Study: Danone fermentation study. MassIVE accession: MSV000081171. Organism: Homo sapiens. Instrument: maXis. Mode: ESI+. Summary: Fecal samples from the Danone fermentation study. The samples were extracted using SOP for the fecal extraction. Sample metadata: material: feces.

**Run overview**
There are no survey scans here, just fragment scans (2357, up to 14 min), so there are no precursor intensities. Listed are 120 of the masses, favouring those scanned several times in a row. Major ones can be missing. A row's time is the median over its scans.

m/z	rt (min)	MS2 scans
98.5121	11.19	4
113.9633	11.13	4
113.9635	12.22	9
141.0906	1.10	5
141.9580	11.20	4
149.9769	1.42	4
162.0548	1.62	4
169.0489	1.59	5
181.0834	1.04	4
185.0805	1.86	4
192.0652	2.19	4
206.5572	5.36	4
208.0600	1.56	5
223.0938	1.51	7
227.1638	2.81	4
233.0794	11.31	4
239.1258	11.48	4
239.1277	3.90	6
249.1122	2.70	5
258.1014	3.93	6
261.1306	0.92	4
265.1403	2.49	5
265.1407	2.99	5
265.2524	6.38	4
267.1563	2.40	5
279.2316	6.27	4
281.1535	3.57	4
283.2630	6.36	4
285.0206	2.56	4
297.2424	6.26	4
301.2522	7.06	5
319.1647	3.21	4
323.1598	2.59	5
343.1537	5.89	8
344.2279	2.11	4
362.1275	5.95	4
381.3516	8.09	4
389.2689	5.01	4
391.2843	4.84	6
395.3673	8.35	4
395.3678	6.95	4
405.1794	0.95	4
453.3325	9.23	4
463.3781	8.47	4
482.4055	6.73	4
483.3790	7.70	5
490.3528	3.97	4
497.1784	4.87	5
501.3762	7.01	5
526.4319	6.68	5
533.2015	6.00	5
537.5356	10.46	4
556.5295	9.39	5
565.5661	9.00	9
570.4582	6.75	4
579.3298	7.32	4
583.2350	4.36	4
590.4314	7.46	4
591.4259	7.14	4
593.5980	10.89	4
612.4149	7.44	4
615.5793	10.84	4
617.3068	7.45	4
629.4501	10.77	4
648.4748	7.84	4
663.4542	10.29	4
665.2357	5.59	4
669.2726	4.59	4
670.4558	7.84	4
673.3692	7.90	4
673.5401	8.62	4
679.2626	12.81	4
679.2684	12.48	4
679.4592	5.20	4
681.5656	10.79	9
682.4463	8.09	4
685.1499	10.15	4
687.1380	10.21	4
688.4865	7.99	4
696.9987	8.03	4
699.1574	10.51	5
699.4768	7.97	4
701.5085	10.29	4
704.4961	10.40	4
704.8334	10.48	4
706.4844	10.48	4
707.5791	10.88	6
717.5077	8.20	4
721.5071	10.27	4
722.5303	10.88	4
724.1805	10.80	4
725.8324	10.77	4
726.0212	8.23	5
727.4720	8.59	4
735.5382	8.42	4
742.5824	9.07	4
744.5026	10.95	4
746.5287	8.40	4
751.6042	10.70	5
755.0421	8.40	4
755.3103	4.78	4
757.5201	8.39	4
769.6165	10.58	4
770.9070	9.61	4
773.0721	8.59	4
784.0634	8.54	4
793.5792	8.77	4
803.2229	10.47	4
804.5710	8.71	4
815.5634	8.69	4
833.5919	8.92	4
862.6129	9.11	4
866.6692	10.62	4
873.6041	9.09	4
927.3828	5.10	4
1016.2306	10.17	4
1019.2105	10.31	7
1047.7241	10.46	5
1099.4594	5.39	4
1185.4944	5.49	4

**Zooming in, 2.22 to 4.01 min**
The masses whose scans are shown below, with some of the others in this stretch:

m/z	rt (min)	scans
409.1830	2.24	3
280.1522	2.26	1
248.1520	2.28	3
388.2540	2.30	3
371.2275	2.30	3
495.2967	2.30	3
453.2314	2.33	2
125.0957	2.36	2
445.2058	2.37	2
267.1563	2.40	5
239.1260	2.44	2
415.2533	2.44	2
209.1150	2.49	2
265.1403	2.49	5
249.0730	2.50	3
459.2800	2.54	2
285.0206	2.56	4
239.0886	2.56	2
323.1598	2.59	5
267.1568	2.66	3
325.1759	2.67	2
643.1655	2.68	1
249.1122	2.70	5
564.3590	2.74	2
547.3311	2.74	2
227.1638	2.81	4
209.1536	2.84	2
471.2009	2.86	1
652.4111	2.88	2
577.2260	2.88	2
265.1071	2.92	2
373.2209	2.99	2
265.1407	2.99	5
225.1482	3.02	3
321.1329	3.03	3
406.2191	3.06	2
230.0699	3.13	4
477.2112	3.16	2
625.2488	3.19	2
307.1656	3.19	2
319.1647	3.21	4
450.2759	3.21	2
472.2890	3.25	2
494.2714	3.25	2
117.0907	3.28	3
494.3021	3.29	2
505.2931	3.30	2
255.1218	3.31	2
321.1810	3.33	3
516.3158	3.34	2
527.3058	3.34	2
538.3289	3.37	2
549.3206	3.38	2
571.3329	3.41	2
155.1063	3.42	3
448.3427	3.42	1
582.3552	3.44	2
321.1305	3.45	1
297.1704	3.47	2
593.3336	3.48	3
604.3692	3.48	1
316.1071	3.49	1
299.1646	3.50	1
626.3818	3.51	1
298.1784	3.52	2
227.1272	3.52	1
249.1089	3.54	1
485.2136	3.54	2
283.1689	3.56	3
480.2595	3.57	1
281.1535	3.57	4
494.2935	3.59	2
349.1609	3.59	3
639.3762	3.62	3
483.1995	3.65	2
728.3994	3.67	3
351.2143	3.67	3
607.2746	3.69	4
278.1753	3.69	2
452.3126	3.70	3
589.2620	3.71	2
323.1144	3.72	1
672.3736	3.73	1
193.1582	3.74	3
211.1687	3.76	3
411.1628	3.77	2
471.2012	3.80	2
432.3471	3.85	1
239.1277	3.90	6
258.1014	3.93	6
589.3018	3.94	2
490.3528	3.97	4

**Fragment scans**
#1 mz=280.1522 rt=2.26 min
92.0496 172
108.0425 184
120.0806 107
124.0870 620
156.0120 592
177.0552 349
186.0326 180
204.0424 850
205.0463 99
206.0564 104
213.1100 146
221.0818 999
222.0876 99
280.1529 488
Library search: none. No formula scored well.

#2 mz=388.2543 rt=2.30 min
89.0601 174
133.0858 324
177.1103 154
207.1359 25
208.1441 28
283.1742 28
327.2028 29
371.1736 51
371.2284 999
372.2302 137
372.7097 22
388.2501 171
Likely Octaethylene glycol, OCCOCCOCCOCCOCCOCCOCCOCCO (C16H34O9, [M+NH4]+). (p = 0.88). Likely class: Organooxygen compounds.
Candidates for C16H34O9 [M+NH4]+, with the chance of each:
Octaethylene glycol, OCCOCCOCCOCCOCCOCCOCCOCCO 88%
none of these 12%
Assigned peaks:
89.0601 C4H9O2+ (*CCOCCO)
133.0858 C6H13O3+ (*CCOCCOCCO)
371.2284 C16H35O9+ (loss of NH3)
388.2501 C16H38NO9+ precursor

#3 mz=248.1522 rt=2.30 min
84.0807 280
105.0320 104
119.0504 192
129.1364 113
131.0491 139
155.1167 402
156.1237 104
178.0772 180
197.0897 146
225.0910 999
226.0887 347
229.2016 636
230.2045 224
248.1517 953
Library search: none. No formula scored well. Low-mass fragments fit 156.1237 C6H14N5+, 84.0807 C5H10N+.

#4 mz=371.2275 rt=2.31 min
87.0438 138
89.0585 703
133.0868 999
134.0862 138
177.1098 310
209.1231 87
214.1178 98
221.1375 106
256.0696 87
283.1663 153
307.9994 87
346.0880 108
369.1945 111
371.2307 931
Comes out with scan 2, and the two masses fit one molecule, C16H34O9, as [M+NH4]+ there and [M+H]+ here. From this scan alone: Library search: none. No formula scored well. Low-mass fragments fit 87.0438 C4H7O2+.

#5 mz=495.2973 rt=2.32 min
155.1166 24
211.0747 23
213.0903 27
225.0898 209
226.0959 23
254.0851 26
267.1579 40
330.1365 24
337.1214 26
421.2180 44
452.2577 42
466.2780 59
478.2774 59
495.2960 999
C28H39N4O4+; most likely C28H38N4O4 as [M+H]+. No structure assigned. This scan alone may not settle the call. (p = 0.92).
Assigned peaks:
155.1166 C8H15N2O+
211.0747 C14H11O2+
213.0903 C14H13O2+
225.0898 C15H13O2+
267.1579 C15H23O4+
495.2960 C28H39N4O4+ precursor

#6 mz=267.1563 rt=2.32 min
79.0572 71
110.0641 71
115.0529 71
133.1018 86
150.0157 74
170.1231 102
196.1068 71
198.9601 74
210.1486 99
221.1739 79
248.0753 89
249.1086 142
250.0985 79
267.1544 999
Ion formula probably C13H24NaO4+. This spectrum alone may not be enough to confirm it.

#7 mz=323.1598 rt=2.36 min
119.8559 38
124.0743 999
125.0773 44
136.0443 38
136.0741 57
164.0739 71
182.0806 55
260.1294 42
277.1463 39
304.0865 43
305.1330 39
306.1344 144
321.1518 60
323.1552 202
C16H23N2O5+; most likely C16H22N2O5 as [M+H]+. No structure assigned. This scan alone may not settle the call. (p = 0.76).
Assigned peaks:
124.0743 C7H10NO+ (loss of C9H13NO4)
182.0806 C9H12NO3+ (loss of C7H11NO2)
306.1344 C16H20NO5+ (loss of NH3)

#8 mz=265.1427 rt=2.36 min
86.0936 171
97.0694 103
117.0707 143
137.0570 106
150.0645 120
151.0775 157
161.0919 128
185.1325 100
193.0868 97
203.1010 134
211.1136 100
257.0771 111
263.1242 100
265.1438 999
Ion formula probably C15H21O4+. This scan alone may not settle the call.

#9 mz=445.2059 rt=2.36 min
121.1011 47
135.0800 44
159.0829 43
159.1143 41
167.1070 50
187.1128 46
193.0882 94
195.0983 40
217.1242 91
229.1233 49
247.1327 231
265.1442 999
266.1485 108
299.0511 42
Composition C21H33O10+; not identified further. This scan alone may not settle the call.

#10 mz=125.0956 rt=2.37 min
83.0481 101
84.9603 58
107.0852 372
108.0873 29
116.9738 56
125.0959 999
C8H13O+; most likely C8H12O as [M+H]+. No structure assigned. (p = 0.85).
Assigned peaks:
83.0481 C5H7O+ (loss of C3H6)
107.0852 C8H11+ (loss of H2O)
125.0959 C8H13O+ precursor

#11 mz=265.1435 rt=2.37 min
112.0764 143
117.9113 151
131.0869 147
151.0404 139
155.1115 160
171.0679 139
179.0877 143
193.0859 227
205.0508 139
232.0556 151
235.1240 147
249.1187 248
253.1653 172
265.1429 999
Composition C15H21O4+; not identified further. This scan alone may not settle the call. Some main peaks are unassigned, so the spectrum may be mixed.

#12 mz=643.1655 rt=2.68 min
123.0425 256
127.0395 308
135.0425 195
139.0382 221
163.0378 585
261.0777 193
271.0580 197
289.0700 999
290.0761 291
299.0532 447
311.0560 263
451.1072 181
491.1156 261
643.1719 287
C31H31O15+; most likely C31H30O15 as [M+H]+. No structure assigned. (p = 0.75).
Assigned peaks:
127.0395 C6H7O3+
139.0382 C7H7O3+
163.0378 C9H7O3+
271.0580 C15H11O5+
289.0700 C15H13O6+
299.0532 C16H11O6+
451.1072 C17H23O14+ (loss of C14H8O)
491.1156 C23H23O12+ (loss of C8H8O3)

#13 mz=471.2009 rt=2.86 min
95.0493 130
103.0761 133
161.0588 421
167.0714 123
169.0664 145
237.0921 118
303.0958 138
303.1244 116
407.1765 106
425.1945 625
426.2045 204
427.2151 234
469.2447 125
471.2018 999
[M+H]+ of C26H30O8; best candidate, uncertain: Limonin, CC1(C)OC2CC(=O)OCC23C1CC(=O)C1(C)C3CCC2(C)C(c3ccoc3)OC(=O)C3OC321.

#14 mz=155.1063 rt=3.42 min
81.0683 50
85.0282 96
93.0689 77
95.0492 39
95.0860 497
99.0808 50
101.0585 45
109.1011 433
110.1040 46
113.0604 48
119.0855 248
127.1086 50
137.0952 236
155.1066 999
C9H15O2+; most likely C9H14O2 as [M+H]+. No structure assigned. (p = 0.90).
Candidates for C9H14O2 [M+H]+, with the chance of each:
5-pent-1-enyloxolan-2-one, CCCC=CC1CCC(=O)O1 14%
5-(3-methylbut-1-enyl)oxolan-2-one, CC(C)C=CC1CCC(=O)O1 4%
none of these 82%
Assigned peaks:
85.0282 C4H5O2+ (loss of C5H10)
93.0689 C7H9+ (loss of C2H6O2)
95.0492 C6H7O+ (loss of C3H8O)
95.0860 C7H11+ (loss of C2H4O2)
99.0808 C6H11O+ (loss of C3H4O)
101.0585 C5H9O2+ (loss of C4H6)
109.1011 C8H13+ (loss of CH2O2)
119.0855 C9H11+ (loss of 2 H2O)
137.0952 C9H13O+ (loss of H2O)
155.1066 C9H15O2+ precursor

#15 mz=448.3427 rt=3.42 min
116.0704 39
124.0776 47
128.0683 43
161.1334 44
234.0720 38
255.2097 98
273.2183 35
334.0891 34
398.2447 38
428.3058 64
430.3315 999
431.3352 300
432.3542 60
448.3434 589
Composition C27H46NO4+; not identified further. (p = 0.96). Likely class: Steroids and steroid derivatives.
Assigned peaks:
255.2097 C19H27+ (loss of C8H19NO4)
430.3315 C27H44NO3+ (loss of H2O)
448.3434 C27H46NO4+ precursor

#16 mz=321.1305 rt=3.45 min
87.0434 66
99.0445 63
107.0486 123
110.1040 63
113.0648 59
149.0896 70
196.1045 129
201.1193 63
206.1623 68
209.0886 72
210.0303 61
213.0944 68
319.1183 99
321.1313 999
Ion formula probably C15H22NaO6+. This scan alone may not settle the call.

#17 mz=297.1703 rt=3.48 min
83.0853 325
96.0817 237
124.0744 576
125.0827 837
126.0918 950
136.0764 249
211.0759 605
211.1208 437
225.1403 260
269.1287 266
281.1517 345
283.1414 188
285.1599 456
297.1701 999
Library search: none. No formula scored well. Low-mass fragments fit 126.0918 C7H12NO+, 83.0853 C6H11+.

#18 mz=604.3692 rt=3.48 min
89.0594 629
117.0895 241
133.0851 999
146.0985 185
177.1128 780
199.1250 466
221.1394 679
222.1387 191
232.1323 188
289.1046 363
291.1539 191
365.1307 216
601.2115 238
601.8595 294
Composition C30H54NO11+; not identified further. This scan alone may not settle the call.

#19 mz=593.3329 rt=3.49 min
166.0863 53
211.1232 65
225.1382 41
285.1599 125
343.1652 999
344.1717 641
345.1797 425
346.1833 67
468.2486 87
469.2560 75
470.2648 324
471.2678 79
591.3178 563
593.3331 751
C33H45N4O6+; most likely C33H44N4O6 as [M+H]+. No structure assigned. (p = 0.86).
Candidates for C33H44N4O6 [M+H]+, with the chance of each:
CCC1=C(C)C(=O)NC1CC1=NC(=Cc2[nH]c(CC3NC(=O)C(CC)C3C)c(C)c2CCC(=O)O)C(CCC(=O)O)=C1C (in silico) 12%
CCC=C(C)C(Cc1[nH]c(C=C2N=C(CC3NC(=O)C(C)=C3CC)C(C)=C2CCC(=O)O)c(CCC(=O)O)c1C)NC=O 4%
none of these 84%
Assigned peaks:
166.0863 C9H12NO2+
211.1232 C14H15N2+
225.1382 C15H17N2+
285.1599 C17H21N2O2+
343.1652 C19H23N2O4+
344.1717 C19H24N2O4+•
345.1797 C19H25N2O4+
468.2486 C26H34N3O5+ (loss of C7H11NO)
469.2560 C28H37O6+ (loss of C5H8N4)
470.2648 C26H36N3O5+ (loss of C7H9NO)
593.3331 C33H45N4O6+ precursor

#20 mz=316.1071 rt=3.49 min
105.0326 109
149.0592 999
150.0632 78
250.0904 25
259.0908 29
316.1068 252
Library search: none. No formula scored well.

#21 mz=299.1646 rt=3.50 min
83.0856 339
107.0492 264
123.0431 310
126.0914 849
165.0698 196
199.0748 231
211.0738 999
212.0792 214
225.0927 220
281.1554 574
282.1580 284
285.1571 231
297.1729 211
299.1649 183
Composition C19H23O3+; not identified further. This scan alone may not settle the call.

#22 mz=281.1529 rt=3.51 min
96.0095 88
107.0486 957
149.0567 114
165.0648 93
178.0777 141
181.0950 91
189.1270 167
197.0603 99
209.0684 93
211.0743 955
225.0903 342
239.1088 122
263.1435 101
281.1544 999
Composition C19H21O2+; not identified further. (p = 0.98).
Candidates for C19H20O2 [M+H]+, with the chance of each:
4-O-Methylhonokiol, C=CCc1ccc(O)c(-c2ccc(OC)c(CC=C)c2)c1 29%
2-[5-[(E)-but-2-enyl]-2-hydroxyphenyl]-4-prop-2-enylphenol, C=CCc1ccc(O)c(-c2cc(CC=CC)ccc2O)c1 3%
none of these 68%
Assigned peaks:
107.0486 C7H7O+ (loss of C12H14O)
178.0777 C14H10+•
189.1270 C13H17O+ (loss of C6H4O)
211.0743 C14H11O2+ (loss of C5H10)
225.0903 C15H13O2+ (loss of C4H8)
263.1435 C19H19O+ (loss of H2O)
281.1544 C19H21O2+ precursor

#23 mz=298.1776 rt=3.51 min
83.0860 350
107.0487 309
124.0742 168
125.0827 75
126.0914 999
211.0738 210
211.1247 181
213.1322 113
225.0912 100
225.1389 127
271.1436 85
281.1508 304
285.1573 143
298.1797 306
Ion formula probably C17H25NNaO2+. (p = 0.59).
Assigned peaks:
83.0860 C6H11+
107.0487 C7H7O+ (loss of C10H18NNaO)
126.0914 C7H12NO+ (loss of C10H13NaO)
281.1508 C17H22NaO2+ (loss of NH3)
298.1797 C17H25NNaO2+ precursor

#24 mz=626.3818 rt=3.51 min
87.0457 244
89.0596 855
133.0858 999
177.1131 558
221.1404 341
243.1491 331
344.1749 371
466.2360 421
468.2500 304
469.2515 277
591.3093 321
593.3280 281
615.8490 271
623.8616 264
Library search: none. No formula scored well. Low-mass fragments fit 133.0858 C6H13O3+, 89.0596 C4H9O2+.

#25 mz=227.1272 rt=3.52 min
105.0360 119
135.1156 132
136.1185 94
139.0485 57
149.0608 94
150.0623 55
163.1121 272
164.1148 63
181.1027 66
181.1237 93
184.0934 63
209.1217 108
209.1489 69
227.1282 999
Ion formula probably C12H19O4+.

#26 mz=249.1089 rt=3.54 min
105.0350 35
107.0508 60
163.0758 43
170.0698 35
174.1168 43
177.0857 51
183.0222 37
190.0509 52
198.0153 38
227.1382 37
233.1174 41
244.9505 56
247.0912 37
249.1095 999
Ion formula probably C12H18NaO4+. This scan alone may not settle the call.

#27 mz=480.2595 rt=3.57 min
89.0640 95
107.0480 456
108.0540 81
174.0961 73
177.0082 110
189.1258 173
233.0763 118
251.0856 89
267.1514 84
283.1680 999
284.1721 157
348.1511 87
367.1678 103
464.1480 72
Tentatively OCC1OC(OC(CCCCc2ccc(O)cc2)CCc2ccc(O)cc2)C(O)C(O)C1O or a related isomer (C25H34O8, [M+NH4]+). (p = 0.58).
Candidates for C25H34O8 [M+NH4]+, with the chance of each:
OCC1OC(OC(CCCCc2ccc(O)cc2)CCc2ccc(O)cc2)C(O)C(O)C1O 20%
OCC1OC(Oc2ccc(CCCCC(O)CCc3ccc(O)cc3)cc2)C(O)C(O)C1O 5%
none of these 75%
Assigned peaks:
107.0480 C7H7O+
189.1258 C13H17O+
251.0856 C20H11+
283.1680 C19H23O2+ (loss of C6H15NO6)

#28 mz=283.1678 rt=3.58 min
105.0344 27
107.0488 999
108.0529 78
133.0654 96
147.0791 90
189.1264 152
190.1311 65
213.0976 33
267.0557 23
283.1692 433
C19H23O2+; most likely C19H22O2 as [M+H]+. No structure assigned. This scan alone may not settle the call. (p = 0.73).
Assigned peaks:
107.0488 C7H7O+ (loss of C12H16O)
133.0654 C9H9O+ (loss of C10H14O)
147.0791 C10H11O+ (loss of C9H12O)
189.1264 C13H17O+ (loss of C6H6O)
283.1692 C19H23O2+ precursor

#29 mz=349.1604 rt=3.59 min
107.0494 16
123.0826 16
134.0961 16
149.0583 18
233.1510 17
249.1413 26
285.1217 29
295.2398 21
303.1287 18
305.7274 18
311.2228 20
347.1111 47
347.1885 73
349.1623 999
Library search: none. No formula scored well. Low-mass fragments fit 134.0961 C9H12N+, 107.0494 C7H7O+.

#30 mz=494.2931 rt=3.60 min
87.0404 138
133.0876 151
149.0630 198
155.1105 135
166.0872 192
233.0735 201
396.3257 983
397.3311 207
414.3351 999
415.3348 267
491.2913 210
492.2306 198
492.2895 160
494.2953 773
Ion formula probably C27H44NO5S+.

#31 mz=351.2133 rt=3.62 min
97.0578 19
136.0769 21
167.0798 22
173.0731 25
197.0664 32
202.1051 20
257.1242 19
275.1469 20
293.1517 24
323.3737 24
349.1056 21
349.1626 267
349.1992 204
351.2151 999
Ion formula probably C18H32NaO5+. This scan alone may not settle the call.

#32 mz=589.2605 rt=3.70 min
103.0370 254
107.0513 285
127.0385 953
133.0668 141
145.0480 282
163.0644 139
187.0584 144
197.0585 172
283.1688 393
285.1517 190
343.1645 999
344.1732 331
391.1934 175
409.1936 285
Ion formula probably C31H41O11+. This scan alone may not settle the call.

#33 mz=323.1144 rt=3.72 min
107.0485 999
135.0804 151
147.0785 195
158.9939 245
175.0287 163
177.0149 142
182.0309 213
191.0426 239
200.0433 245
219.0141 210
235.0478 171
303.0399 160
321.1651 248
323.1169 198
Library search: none. No formula scored well. Low-mass fragments fit 135.0804 C9H11O+.

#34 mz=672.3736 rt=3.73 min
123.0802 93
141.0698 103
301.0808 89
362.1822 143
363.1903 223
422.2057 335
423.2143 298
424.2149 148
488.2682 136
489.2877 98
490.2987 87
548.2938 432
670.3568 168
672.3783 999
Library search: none. No formula scored well. Low-mass fragments fit 141.0698 C11H9+, 123.0802 C8H11O+.

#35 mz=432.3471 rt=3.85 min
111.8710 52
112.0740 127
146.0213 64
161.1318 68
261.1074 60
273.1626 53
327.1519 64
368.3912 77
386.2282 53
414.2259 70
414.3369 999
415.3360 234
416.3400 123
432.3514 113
Composition C27H46NO3+; not identified further. (p = 0.95).
Assigned peaks:
161.1318 C12H17+
414.3369 C27H44NO2+ (loss of H2O)

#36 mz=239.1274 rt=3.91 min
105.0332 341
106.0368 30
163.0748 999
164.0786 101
C13H19O4+; most likely C13H18O4 as [M+H]+. No structure assigned. (p = 1.00). Likely class: Benzene and substituted derivatives.
Assigned peaks:
105.0332 C7H5O+ (loss of C6H14O3)
163.0748 C10H11O2+ (loss of C3H8O2)

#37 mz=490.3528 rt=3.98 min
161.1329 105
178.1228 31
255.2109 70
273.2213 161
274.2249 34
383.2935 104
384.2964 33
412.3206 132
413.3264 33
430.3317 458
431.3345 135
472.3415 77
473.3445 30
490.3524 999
C29H48NO5+; most likely C29H47NO5 as [M+H]+. No structure assigned. (p = 0.94).
Candidates for C29H47NO5 [M+H]+, with the chance of each:
CC(=O)OC1CC(CO)CNC12OC1CC3C4CCC5CC(O)CCC5(C)C4CCC3(C)C1C2C (in silico) 15%
CC(=O)OC1CCC2(C)C(CCC3C2CCC2(C)C3CC3OC4(NCC(CO)CC4O)C(C)C32)C1 (in silico) 3%
none of these 82%
Assigned peaks:
161.1329 C12H17+
178.1228 C11H16NO+
255.2109 C19H27+
273.2213 C19H29O+
383.2935 C26H39O2+ (loss of C3H9NO3)
412.3206 C27H42NO2+ (loss of C2H6O3)
430.3317 C27H44NO3+ (loss of C2H4O2)
472.3415 C29H46NO4+ (loss of H2O)
490.3524 C29H48NO5+ precursor

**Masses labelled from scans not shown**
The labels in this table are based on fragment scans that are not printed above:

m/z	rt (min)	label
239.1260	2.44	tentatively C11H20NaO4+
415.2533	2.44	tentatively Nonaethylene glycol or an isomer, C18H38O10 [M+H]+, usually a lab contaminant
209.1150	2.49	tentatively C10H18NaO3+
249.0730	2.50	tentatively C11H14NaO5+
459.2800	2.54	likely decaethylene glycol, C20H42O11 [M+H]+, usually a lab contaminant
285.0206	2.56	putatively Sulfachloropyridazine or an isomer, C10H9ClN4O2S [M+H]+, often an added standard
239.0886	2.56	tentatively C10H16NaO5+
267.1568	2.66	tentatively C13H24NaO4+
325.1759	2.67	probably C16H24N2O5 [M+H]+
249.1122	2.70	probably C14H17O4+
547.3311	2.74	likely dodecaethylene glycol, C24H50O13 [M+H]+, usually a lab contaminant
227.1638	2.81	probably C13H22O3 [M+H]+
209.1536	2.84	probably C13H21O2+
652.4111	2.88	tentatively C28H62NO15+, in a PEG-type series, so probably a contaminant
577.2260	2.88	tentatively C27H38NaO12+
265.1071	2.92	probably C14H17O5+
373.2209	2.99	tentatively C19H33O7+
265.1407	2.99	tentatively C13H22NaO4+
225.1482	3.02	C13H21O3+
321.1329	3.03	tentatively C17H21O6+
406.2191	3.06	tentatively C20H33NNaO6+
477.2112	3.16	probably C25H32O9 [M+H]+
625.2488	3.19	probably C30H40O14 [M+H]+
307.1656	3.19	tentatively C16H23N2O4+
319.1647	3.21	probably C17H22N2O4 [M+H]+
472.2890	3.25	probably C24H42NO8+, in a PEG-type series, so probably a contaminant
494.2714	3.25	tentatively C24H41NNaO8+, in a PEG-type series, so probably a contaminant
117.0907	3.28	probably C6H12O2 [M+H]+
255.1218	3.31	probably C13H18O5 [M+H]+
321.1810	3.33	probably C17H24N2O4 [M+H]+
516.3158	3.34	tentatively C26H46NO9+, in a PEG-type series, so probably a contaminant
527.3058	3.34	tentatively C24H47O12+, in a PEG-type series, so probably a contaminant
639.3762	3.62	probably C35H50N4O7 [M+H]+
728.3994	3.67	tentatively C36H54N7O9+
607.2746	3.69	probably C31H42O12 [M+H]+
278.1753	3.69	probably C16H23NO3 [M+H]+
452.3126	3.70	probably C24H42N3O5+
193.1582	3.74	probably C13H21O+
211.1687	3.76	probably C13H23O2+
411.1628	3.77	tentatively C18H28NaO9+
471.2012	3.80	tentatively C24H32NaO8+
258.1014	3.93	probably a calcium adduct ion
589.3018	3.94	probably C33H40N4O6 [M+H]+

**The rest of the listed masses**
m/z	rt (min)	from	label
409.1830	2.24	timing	probably [M+K]+ of the molecule that gives 388.2540 (likely Octaethylene glycol), usually a lab contaminant
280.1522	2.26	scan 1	no label
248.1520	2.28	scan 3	no label
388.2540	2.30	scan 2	likely Octaethylene glycol, C16H34O9 [M+NH4]+, usually a lab contaminant
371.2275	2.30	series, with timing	probably [M+H]+ of the molecule that gives 388.2540 (likely Octaethylene glycol), usually a lab contaminant
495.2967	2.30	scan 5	probably C28H38N4O4 [M+H]+
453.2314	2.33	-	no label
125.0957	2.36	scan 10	probably C8H12O [M+H]+
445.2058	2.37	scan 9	probably C21H33O10+
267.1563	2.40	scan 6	tentatively C13H24NaO4+
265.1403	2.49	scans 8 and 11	tentatively C15H21O4+
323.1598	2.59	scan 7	probably C16H22N2O5 [M+H]+
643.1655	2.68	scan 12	probably C31H30O15 [M+H]+
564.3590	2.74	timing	probably [M+NH4]+ of the molecule that gives 547.3311 (likely dodecaethylene glycol), usually a lab contaminant
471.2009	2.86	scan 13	tentatively Limonin, C26H30O8 [M+H]+
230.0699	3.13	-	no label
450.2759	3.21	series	probably a PEG-type polymer or detergent, in a series with steps of C2H4O
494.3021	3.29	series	probably a PEG-type polymer or detergent, in a series with steps of C2H4O
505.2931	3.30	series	probably a PEG-type polymer or detergent, in a series with steps of C2H4O
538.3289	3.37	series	probably a PEG-type polymer or detergent, in a series with steps of C2H4O
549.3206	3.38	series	probably a PEG-type polymer or detergent, in a series with steps of C2H4O
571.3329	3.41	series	probably a PEG-type polymer or detergent, in a series with steps of C2H4O
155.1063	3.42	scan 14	probably C9H14O2 [M+H]+
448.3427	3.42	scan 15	C27H46NO4+
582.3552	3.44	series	probably a PEG-type polymer or detergent, in a series with steps of C2H4O
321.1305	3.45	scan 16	tentatively C15H22NaO6+
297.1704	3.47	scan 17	no label
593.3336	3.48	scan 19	probably C33H44N4O6 [M+H]+
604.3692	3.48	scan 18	probably C30H54NO11+, in a PEG-type series, so probably a contaminant
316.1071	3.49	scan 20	no label
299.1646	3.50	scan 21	probably C19H23O3+
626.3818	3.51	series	probably a PEG-type polymer or detergent, in a series with steps of C2H4O
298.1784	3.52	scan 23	tentatively C17H25NNaO2+
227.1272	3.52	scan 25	tentatively C12H19O4+
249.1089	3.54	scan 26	tentatively C12H18NaO4+
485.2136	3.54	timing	probably [M+Na]+ of the molecule that gives 480.2595 (C25H34O8)
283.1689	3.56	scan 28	probably C19H22O2 [M+H]+
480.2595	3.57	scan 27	tentatively OCC1OC(OC(CCCCc2ccc(O)cc2)CCc2ccc(O)cc2)C(O)C(O)C1O or an isomer, C25H34O8 [M+NH4]+
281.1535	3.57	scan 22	C19H21O2+
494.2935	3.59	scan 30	tentatively C27H44NO5S+
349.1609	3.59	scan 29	no label
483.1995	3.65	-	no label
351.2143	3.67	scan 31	tentatively C18H32NaO5+
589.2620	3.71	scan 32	tentatively C31H41O11+
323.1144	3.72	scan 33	no label
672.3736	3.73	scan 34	no label
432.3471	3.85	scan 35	C27H46NO3+
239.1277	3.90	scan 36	probably C13H18O4 [M+H]+
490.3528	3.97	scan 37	probably C29H47NO5 [M+H]+

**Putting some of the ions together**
- At 2.30 min, 3 masses probably come from one molecule, likely Octaethylene glycol (C16H34O9), usually a lab contaminant: 388.2540 [M+NH4]+, 371.2275 [M+H]+ and 409.1830 [M+K]+.
- At 2.74 min, 2 masses probably come from one molecule, likely dodecaethylene glycol (C24H50O13), usually a lab contaminant: 547.3311 [M+H]+ and 564.3590 [M+NH4]+.
- At 3.57 min, 2 masses probably come from one molecule, tentatively OCC1OC(OC(CCCCc2ccc(O)cc2)CCc2ccc(O)cc2)C(O)C(O)C1O or an isomer (C25H34O8): 480.2595 [M+NH4]+ and 485.2136 [M+Na]+.